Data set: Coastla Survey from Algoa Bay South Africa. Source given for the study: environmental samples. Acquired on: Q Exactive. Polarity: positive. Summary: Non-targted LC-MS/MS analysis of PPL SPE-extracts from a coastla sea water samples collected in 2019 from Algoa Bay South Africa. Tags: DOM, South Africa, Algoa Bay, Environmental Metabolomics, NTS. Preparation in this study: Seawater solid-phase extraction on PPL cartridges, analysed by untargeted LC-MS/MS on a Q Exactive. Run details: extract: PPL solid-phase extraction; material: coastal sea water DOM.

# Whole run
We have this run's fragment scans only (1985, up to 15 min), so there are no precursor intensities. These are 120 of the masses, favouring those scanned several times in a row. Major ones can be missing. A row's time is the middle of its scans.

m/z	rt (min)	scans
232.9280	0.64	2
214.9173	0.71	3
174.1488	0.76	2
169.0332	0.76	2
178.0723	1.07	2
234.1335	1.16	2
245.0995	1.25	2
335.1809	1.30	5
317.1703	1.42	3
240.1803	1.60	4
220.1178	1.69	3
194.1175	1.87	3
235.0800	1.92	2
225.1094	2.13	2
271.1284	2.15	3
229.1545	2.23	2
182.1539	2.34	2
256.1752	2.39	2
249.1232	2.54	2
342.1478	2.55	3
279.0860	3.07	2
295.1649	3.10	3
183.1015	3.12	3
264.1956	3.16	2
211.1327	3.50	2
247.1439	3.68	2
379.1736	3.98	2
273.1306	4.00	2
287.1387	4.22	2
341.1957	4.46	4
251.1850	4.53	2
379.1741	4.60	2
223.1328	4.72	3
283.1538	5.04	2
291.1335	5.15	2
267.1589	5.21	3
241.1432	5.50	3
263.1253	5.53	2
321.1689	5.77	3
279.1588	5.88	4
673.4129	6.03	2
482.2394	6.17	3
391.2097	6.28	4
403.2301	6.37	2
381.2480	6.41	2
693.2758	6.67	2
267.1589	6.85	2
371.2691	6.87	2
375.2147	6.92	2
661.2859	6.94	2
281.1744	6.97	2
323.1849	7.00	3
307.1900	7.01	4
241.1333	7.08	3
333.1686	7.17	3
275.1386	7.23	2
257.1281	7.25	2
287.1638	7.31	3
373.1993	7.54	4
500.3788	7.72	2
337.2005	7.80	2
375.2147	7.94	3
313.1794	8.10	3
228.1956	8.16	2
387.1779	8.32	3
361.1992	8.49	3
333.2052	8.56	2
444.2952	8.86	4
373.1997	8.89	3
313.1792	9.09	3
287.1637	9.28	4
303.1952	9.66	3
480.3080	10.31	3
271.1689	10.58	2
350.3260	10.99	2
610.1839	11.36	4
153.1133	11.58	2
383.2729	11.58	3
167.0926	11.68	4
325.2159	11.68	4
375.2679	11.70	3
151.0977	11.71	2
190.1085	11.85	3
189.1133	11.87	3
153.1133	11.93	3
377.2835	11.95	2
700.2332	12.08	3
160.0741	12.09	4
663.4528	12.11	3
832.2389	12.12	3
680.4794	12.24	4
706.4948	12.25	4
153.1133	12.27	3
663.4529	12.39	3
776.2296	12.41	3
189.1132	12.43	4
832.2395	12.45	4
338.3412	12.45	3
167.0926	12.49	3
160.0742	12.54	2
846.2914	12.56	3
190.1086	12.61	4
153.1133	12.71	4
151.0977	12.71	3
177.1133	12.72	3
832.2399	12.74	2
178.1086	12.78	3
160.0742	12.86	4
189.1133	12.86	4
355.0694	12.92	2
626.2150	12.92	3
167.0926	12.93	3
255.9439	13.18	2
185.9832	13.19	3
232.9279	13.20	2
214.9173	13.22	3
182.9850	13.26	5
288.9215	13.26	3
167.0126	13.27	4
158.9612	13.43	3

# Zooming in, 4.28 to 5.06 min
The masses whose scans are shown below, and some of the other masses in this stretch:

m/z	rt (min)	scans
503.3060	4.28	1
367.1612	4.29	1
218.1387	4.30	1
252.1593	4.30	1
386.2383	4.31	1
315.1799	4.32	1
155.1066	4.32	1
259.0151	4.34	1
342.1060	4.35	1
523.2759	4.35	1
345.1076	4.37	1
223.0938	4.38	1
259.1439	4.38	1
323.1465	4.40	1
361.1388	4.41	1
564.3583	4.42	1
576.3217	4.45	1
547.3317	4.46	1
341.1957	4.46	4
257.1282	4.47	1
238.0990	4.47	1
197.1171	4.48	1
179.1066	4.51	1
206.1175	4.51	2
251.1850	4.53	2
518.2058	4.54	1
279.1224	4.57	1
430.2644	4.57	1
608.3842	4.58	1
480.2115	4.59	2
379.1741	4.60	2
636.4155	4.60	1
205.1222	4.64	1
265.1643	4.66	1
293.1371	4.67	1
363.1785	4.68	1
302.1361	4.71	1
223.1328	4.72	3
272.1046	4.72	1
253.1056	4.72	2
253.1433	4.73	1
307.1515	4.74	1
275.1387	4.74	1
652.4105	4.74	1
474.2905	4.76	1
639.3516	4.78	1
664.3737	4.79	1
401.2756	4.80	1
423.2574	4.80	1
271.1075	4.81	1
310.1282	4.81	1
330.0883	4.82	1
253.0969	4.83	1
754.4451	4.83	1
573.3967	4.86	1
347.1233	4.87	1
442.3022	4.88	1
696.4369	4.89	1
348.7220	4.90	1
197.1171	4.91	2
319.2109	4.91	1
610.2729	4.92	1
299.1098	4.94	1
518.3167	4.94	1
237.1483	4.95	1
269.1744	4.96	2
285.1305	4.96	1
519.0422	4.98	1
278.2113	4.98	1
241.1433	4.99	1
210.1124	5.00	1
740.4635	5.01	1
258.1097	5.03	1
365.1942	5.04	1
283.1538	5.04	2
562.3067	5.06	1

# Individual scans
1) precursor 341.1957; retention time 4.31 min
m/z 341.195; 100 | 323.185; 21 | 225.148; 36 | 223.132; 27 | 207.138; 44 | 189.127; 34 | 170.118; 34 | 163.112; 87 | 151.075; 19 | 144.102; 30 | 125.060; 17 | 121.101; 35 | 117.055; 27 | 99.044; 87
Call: Fragments with one fitting formula: 170.118 C9H16NO2+, 163.112 C11H15O+, 144.102 C7H14NO2+, 121.101 C9H13+, 99.044 C5H7O2+.

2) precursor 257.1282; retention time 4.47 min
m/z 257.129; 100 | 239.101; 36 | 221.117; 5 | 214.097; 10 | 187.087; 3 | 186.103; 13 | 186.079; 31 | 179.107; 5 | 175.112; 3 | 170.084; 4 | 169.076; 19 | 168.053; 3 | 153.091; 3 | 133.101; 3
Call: Fragments with one fitting formula: 133.101 C10H13+.

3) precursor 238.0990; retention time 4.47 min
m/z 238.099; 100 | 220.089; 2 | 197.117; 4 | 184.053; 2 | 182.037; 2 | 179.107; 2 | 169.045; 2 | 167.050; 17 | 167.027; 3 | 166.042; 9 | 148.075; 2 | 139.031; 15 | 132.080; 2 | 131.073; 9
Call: Assigned ions: 220.089 C13H15ClN+, 166.042 C9H9ClN+, 139.031 C8H8Cl+, 132.080 C9H10N+. The ion is C13H17ClNO+.

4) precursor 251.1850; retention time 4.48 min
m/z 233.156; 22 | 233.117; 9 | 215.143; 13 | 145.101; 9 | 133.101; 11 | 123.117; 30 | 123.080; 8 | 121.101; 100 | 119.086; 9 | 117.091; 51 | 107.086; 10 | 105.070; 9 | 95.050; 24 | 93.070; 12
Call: Ion C12H27O5+, likely [M+H]+ of C12H26O5; structure open. Likely class: Organooxygen compounds. This scan alone may not settle the call.
Structure candidates for C12H26O5 [M+H]+, most likely first:
CC(O)COCC(C)OC(C)COCC(C)O, p=0.26
Tetrapropylene glycol, CC(O)COC(C)COC(C)COC(C)CO, p=0.16
CC(O)COC(C)COCC(C)OCC(C)O, p=0.15
1-[2-[2-(2-hydroxypropoxy)propoxy]propoxy]propan-2-ol, CC(O)COCC(C)OCC(C)OCC(C)O, p=0.08
3-[3-[3-(3-hydroxypropoxy)propoxy]propoxy]propan-1-ol, OCCCOCCCOCCCOCCCO, p=0.08
not listed, p=0.27

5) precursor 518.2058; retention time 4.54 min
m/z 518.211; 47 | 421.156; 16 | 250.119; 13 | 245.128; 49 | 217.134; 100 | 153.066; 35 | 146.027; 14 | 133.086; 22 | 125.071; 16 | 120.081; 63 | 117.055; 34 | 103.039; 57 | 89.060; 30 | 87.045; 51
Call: Fragments with one fitting formula: 153.066 C7H9N2O2+, 120.081 C8H10N+, 117.055 C5H9O3+, 103.039 C4H7O3+, 87.045 C4H7O2+. Possible markers: 120.081 (phenylalanine immonium).

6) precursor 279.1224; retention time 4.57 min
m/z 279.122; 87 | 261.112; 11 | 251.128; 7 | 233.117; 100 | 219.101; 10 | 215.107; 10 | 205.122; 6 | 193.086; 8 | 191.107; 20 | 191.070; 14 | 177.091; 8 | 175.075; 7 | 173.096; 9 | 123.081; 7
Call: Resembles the [M+H-H2O]+ spectrum of artemisinin (CC1CCC2C(C)C(=O)OC3OC4(C)CCC1C32OO4, m/z 265.1434); the precursor differs by +O -H2. That gives C15H19O5+. Probably CH2 oxidized to a carbonyl; the site is not known. The formula is firmer than the structure.

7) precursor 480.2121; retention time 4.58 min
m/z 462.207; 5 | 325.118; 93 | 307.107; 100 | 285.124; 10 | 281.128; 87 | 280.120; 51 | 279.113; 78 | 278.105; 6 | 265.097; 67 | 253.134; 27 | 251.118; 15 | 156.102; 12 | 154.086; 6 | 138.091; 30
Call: Fragments with one fitting formula: 156.102 C8H14NO2+, 154.086 C8H12NO2+, 138.091 C8H12NO+. Ranked ion formulas (unconfirmed): C26H30N3O6+ 0.34.

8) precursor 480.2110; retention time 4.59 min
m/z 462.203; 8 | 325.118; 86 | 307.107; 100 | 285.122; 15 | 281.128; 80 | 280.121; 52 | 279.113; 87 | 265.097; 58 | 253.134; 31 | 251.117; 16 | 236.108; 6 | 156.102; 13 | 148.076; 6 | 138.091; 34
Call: Fragments with one fitting formula: 156.102 C8H14NO2+, 138.091 C8H12NO+. Ranked ion formulas (unconfirmed): C26H30N3O6+ 0.09.

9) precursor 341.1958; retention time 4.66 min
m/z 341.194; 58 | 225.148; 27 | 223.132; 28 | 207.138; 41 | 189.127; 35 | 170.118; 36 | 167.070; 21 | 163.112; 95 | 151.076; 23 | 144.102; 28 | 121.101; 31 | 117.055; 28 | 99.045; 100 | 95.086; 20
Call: Fragments with one fitting formula: 170.118 C9H16NO2+, 163.112 C11H15O+, 121.101 C9H13+, 117.055 C5H9O3+, 99.045 C5H7O2+.

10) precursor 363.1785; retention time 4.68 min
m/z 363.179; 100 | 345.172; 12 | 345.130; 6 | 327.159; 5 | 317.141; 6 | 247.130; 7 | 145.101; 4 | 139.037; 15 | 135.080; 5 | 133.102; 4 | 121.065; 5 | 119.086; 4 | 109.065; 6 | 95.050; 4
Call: The ion is C18H28NaO6+. Another ion of the same compound would help confirm this.

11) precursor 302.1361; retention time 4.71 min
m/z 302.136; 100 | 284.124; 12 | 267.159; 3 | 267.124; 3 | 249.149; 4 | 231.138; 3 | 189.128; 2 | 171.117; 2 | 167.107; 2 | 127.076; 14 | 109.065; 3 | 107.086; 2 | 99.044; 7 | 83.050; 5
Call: Fragment formulas: 249.149 C15H21O3+, 231.138 C15H19O2+, 127.076 C7H11O2+, 109.065 C7H9O+, 99.044 C5H7O2+, 83.050 C5H7O+. Tentative composition C15H21NNaO4+.

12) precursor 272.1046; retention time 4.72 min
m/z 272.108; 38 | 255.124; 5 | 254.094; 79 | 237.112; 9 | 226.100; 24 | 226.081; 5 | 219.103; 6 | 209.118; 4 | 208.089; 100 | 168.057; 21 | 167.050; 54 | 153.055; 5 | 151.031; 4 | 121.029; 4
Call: Ion C13H19ClNO3+, likely [M+H]+ of C13H18ClNO3; structure open. Likely class: Carboxylic acids and derivatives.
Structure candidates for C13H18ClNO3 [M+H]+, most likely first:
CCC(NC(C)C(O)c1ccc(Cl)cc1)C(=O)O, p=0.47
CCC(NCC(O)c1ccc(Cl)c(C)c1)C(=O)O, p=0.03
not listed, p=0.50

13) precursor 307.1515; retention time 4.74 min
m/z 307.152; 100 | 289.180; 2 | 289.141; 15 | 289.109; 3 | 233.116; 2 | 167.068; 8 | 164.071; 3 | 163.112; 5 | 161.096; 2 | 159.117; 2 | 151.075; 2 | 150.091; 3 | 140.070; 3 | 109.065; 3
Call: The ion is C15H24NaO5+.

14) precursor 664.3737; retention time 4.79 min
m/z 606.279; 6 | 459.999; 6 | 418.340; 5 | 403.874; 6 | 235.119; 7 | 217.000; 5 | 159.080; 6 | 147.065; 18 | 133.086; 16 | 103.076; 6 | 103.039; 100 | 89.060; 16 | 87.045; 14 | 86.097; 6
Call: Ion C28H58NO16+, likely [M+NH4]+ of C28H54O16; structure open.
Structure candidates for C28H54O16 [M+NH4]+, most likely first:
COC(=O)CCOCCOCCOCCOCCOCCOCCOCCOCCOCCOCCOCCOCC(=O)O, p=0.23
CC(=O)OCCOCCOCCOCCOCCOCCOCCOCCOCCOCCOCCOCCOCC(=O)O, p=0.11
COC(=O)COCCOCCOCCOCCOCCOCCOCCOCCOCCOCCOCCOCC(=O)OC, p=0.09
COC(=O)CCOCCOCCOCCOCCOCCOCCOCCOCCOCCOCCOCCOC(=O)OC (in silico), p=0.03
not listed, p=0.54

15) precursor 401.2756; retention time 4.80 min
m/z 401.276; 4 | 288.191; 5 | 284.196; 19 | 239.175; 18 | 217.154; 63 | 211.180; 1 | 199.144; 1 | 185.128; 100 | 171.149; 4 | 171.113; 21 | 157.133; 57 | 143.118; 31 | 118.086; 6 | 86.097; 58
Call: Peaks explained: 217.154 C10H21N2O3+, 185.128 C9H17N2O2+, 157.133 C8H17N2O+, 86.097 C5H12N+. Ion C19H37N4O5+, likely [M+H]+ of C19H36N4O5; structure open. Likely class: Polypeptides.
Structure candidates for C19H36N4O5 [M+H]+, most likely first:
CC(C)CC(N)C(=O)NC(C)C(=O)NC(C(=O)NC(C(=O)O)C(C)C)C(C)C (in silico), p=0.14
CCC(C)C(N)C(=O)NC(C)C(=O)NC(C(=O)NC(C(=O)O)C(C)C)C(C)C (in silico), p=0.07
CCC(C)C(NC(=O)C(C)N)C(=O)NC(C(=O)NC(C(=O)O)C(C)C)C(C)C, p=0.07
not listed, p=0.72

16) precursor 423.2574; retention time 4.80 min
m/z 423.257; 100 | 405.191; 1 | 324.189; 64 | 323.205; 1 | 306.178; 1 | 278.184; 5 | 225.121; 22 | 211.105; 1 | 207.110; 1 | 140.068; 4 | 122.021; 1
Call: Elutes with scan 15, and together they fit one molecule, C19H36N4O5, as [M+H]+ there and [M+Na]+ here. The ion is then C19H36N4NaO5+.

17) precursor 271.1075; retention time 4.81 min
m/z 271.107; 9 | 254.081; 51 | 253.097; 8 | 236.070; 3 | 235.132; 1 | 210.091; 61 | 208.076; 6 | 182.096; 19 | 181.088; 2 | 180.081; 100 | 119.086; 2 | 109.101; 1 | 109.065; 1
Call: Peaks explained: 210.091 C14H12NO+, 180.081 C13H10N+. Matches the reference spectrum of 10,11-Dihydro-10,11-dihydroxycarbamazepine. Formula C15H14N2O3, ion [M+H]+, structure NC(=O)N1c2ccccc2C(O)C(O)c2ccccc21. No standard was run, so an isomer is possible.

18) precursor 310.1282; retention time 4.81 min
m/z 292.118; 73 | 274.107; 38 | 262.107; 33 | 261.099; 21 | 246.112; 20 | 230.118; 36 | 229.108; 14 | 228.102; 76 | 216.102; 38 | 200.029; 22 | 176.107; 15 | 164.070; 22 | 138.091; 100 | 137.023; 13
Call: Ion C15H20NO6+, likely [M+H]+ of C15H19NO6; structure open.

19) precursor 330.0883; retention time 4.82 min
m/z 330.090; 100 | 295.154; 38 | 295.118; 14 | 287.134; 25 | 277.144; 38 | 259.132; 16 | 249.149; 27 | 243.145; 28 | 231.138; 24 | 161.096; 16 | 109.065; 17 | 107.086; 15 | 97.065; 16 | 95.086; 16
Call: Fragments with one fitting formula: 109.065 C7H9O+, 107.086 C8H11+, 97.065 C6H9O+, 95.086 C7H11+.

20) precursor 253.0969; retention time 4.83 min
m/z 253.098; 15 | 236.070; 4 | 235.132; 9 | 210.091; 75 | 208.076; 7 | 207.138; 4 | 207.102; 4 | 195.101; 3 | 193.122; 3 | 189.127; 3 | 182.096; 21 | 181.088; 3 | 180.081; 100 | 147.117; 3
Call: Appears at about the same time as scan 17, and the two masses fit one molecule, C15H14N2O3, as [M+H]+ there and [M+H-H2O]+ here. That would make the ion C15H13N2O2+.
Structure candidates for C15H12N2O2 [M+H]+, most likely first:
Oxcarbazepine, NC(=O)N1c2ccccc2CC(=O)c2ccccc21, p=0.21
Carbamazepine-10,11-epoxide, NC(=O)N1c2ccccc2C2OC2c2ccccc21, p=0.07
NC(=O)N1C2=CC3OC3C=C2C=Cc2ccccc21, p=0.05
not listed, p=0.67

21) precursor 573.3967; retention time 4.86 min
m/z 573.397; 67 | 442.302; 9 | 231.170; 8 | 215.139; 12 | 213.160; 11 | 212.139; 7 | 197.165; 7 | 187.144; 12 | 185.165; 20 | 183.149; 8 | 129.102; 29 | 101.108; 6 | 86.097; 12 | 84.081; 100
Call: Ion C27H53N6O7+, likely [M+H]+ of C27H52N6O7; structure open. Likely class: Carboxylic acids and derivatives.

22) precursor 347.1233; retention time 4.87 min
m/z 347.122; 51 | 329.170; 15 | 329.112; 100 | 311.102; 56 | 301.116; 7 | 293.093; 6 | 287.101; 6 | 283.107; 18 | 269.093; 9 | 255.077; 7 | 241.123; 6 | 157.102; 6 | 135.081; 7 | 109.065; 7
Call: Losses from the precursor: CH2O2 + H2O to 283.107. Fragment formulas: 283.107 C16H15N2O3+, 269.093 C15H13N2O3+, 255.077 C14H11N2O3+. The ion is C17H19N2O6+.

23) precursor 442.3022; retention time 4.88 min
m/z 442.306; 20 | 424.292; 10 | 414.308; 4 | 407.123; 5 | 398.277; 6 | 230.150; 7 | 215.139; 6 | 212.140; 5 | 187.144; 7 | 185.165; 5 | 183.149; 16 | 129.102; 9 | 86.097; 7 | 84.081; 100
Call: Ion C21H40N5O5+, likely [M+H]+ of C21H39N5O5; structure open.
Structure candidates for C21H39N5O5 [M+H]+, most likely first:
CC(C)CC1NC(=O)C(C(C)C)NC(=O)C(CCCCN)NC(=O)C(C(C)O)NC1=O (in silico), p=0.05
CC(C)CC1NC(=O)C(C(C)O)NC(=O)C(CCCCN)NC(=O)C(C(C)C)NC1=O (in silico), p=0.05
not listed, p=0.90

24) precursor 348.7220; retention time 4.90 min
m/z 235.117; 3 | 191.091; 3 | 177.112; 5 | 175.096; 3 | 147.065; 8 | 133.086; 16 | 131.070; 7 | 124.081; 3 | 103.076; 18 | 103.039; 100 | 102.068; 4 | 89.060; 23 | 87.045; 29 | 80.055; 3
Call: Fragments with one fitting formula: 133.086 C6H13O3+, 103.076 C5H11O2+, 103.039 C4H7O3+, 89.060 C4H9O2+, 87.045 C4H7O2+. Possible markers: 133.086 (polyethylene glycol unit), 89.060 (polyethylene glycol unit).

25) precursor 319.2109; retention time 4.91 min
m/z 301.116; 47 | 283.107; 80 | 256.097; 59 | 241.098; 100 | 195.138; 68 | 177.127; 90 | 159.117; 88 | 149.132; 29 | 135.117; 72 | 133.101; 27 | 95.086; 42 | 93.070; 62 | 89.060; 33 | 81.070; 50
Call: Fragments with one fitting formula: 135.117 C10H15+, 95.086 C7H11+, 93.070 C7H9+, 89.060 C4H9O2+, 81.070 C6H9+. Possible markers: 89.060 (polyethylene glycol unit).

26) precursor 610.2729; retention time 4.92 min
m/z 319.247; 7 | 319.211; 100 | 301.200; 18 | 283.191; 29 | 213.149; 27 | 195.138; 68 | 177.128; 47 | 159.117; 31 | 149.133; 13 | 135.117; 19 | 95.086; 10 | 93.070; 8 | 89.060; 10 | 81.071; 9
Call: Fragments with one fitting formula: 159.117 C12H15+, 149.133 C11H17+, 135.117 C10H15+, 95.086 C7H11+, 89.060 C4H9O2+.

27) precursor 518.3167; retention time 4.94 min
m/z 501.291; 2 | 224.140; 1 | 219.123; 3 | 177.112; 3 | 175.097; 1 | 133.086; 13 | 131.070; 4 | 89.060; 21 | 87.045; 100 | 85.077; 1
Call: Fragments: 133.086 C6H13O3+, 131.070 C6H11O3+, 89.060 C4H9O2+, 87.045 C4H7O2+. Level 3: related to the [M+NH4]+ ion of undecaethylene glycol, OCCOCCOCCOCCOCCOCCOCCOCCOCCOCCOCCO, with -H2 (-2.0157 Da). So [M+NH4]+ of C22H44O12. Treat the relationship as a lead only.

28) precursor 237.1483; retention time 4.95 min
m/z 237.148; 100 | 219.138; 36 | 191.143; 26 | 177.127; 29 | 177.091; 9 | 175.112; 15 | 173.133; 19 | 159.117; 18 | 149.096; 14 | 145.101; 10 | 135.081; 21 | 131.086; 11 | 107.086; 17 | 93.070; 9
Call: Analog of Damsin (C=C1C(=O)OC2C1CCC(C)C1CCC(=O)C12C); mass difference -12.0000, -C. Formula C14H20O3, [M+H]+. The link is tentative.

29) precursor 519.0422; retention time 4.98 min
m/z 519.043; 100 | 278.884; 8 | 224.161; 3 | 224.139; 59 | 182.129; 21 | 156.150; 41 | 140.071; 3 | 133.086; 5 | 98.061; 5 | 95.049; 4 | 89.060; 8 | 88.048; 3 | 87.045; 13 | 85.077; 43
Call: Fragments with one fitting formula: 156.150 C8H18N3+, 98.061 C5H8NO+, 89.060 C4H9O2+, 87.045 C4H7O2+, 85.077 C4H9N2+.

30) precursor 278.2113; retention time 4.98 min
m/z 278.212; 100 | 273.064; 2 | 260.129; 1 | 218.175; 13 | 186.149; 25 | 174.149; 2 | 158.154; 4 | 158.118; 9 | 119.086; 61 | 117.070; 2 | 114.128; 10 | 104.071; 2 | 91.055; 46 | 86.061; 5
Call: The ion is C17H28NO2+.

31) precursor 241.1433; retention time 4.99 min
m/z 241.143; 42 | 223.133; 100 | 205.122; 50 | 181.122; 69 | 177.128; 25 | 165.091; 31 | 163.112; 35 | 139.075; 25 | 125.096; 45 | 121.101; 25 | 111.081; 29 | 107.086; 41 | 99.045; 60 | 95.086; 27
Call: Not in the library, but it fragments like 2-((1S)-1-Hydroxypentyl)-4-methoxy-2,3-dihydropyran-6-one (CCCCC(O)C1CC(OC)=CC(=O)O1) offset by +26.0157 = +C2H2. Ion C13H21O4+, neutral C13H20O4. The scaffold is a hypothesis.

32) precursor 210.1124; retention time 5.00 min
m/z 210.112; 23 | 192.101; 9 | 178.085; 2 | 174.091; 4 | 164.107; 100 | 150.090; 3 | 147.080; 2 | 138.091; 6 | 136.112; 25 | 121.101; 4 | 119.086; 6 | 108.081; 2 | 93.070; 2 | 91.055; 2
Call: Ion C11H16NO3+, likely [M+H]+ of C11H15NO3; structure open.

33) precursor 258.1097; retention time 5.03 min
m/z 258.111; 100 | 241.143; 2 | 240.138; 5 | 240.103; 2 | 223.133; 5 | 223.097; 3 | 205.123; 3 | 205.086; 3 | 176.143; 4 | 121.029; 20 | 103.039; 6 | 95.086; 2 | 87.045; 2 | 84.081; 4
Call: Ion C13H17NNaO3+, likely [M+Na]+ of C13H17NO3; structure open.
Structure candidates for C13H17NO3 [M+Na]+, most likely first:
CC(C)(C)c1ccc(C(=O)NCC(=O)O)cc1, p=0.10
not listed, p=0.90

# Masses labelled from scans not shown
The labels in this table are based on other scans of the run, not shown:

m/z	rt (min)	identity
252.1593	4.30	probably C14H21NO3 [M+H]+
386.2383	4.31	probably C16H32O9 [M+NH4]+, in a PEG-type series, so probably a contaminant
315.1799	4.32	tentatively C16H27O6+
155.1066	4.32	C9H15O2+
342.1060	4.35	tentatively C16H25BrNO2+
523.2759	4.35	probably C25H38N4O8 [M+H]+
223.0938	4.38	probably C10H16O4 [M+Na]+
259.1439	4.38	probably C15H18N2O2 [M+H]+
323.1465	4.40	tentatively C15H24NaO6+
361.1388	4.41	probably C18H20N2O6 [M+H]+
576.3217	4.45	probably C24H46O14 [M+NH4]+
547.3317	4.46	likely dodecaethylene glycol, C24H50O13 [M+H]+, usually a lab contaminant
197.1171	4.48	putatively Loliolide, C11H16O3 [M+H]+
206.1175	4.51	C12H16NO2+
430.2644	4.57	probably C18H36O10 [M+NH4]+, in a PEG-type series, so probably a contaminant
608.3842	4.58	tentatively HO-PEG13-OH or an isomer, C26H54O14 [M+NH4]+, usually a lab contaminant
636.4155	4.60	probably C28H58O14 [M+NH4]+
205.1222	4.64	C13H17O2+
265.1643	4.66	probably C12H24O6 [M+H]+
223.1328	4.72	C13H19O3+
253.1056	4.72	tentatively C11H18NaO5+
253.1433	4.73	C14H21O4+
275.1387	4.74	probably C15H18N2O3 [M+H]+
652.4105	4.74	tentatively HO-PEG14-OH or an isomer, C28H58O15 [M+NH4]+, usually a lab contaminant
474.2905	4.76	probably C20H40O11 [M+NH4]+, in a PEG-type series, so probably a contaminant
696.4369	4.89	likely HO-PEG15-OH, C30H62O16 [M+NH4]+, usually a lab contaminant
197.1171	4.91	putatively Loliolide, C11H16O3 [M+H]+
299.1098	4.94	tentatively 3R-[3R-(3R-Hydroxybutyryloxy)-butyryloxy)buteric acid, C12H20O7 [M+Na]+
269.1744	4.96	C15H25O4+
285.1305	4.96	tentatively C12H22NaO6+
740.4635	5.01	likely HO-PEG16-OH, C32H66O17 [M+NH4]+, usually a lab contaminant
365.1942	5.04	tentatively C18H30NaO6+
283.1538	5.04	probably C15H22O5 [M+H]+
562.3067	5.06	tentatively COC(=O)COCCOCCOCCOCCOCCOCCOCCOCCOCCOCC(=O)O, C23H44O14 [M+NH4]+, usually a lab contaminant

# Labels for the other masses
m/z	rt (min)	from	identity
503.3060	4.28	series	likely an ethoxylated polymer, in a series with steps of C2H4O
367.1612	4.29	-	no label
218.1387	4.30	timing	probably [M+NH4]+ of the molecule that gives 223.0938 (C10H16O4)
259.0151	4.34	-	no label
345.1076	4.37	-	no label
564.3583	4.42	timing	probably [M+NH4]+ of the molecule that gives 547.3317 (likely dodecaethylene glycol), usually a lab contaminant
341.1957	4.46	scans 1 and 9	no label
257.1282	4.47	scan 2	no label
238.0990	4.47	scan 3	C13H17ClNO+
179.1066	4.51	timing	probably [M+H-H2O]+ of the molecule that gives 197.1171 (putatively Loliolide)
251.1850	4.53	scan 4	probably C12H26O5 [M+H]+
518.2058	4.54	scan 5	no label
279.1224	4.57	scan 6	C15H19O5+
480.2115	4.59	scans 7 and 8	no label
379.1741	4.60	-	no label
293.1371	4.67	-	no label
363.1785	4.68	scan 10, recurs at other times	probably C18H28NaO6+ (perhaps background, or a peak's tail)
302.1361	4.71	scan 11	tentatively C15H21NNaO4+
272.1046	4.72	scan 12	probably C13H18ClNO3 [M+H]+
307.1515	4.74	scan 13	C15H24NaO5+
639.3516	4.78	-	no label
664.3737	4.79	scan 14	probably C28H54O16 [M+NH4]+
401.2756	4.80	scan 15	probably C19H36N4O5 [M+H]+
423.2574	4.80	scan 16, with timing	probably [M+Na]+ of the molecule that gives 401.2756 (C19H36N4O5)
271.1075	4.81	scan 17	putatively 10,11-Dihydro-10,11-dihydroxycarbamazepine, C15H14N2O3 [M+H]+
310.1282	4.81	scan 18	probably C15H19NO6 [M+H]+
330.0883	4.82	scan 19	no label
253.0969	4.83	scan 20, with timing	probably [M+H-H2O]+ of the molecule that gives 271.1075 (putatively 10,11-Dihydro-10,11-dihydroxycarbamazepine)
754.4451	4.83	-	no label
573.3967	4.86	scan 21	probably C27H52N6O7 [M+H]+
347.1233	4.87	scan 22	probably C17H19N2O6+
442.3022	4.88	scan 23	probably C21H39N5O5 [M+H]+
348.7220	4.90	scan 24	no label
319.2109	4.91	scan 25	no label
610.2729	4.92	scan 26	no label
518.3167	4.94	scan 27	probably C22H44O12 [M+NH4]+, in a PEG-type series, so probably a contaminant
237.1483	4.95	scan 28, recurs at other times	probably C14H20O3 [M+H]+ (perhaps background, or a peak's tail)
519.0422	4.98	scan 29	no label
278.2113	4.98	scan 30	C17H28NO2+
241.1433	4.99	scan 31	C13H21O4+
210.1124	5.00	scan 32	probably C11H15NO3 [M+H]+
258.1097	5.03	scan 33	probably C13H17NO3 [M+Na]+

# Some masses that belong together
- At 4.38 min, 2 masses probably come from one molecule, C10H16O4: 223.0938 [M+Na]+ and 218.1387 [M+NH4]+.
- At 4.46 min, 2 masses probably come from one molecule, likely dodecaethylene glycol (C24H50O13), usually a lab contaminant: 547.3317 [M+H]+ and 564.3583 [M+NH4]+.
- At 4.48 min, 2 masses probably come from one molecule, putatively Loliolide (C11H16O3): 197.1171 [M+H]+ and 179.1066 [M+H-H2O]+.
- At 4.80 min, 2 masses probably come from one molecule, C19H36N4O5: 401.2756 [M+H]+ and 423.2574 [M+Na]+.
- At 4.81 min, 2 masses probably come from one molecule, putatively 10,11-Dihydro-10,11-dihydroxycarbamazepine (C15H14N2O3): 271.1075 [M+H]+ and 253.0969 [M+H-H2O]+.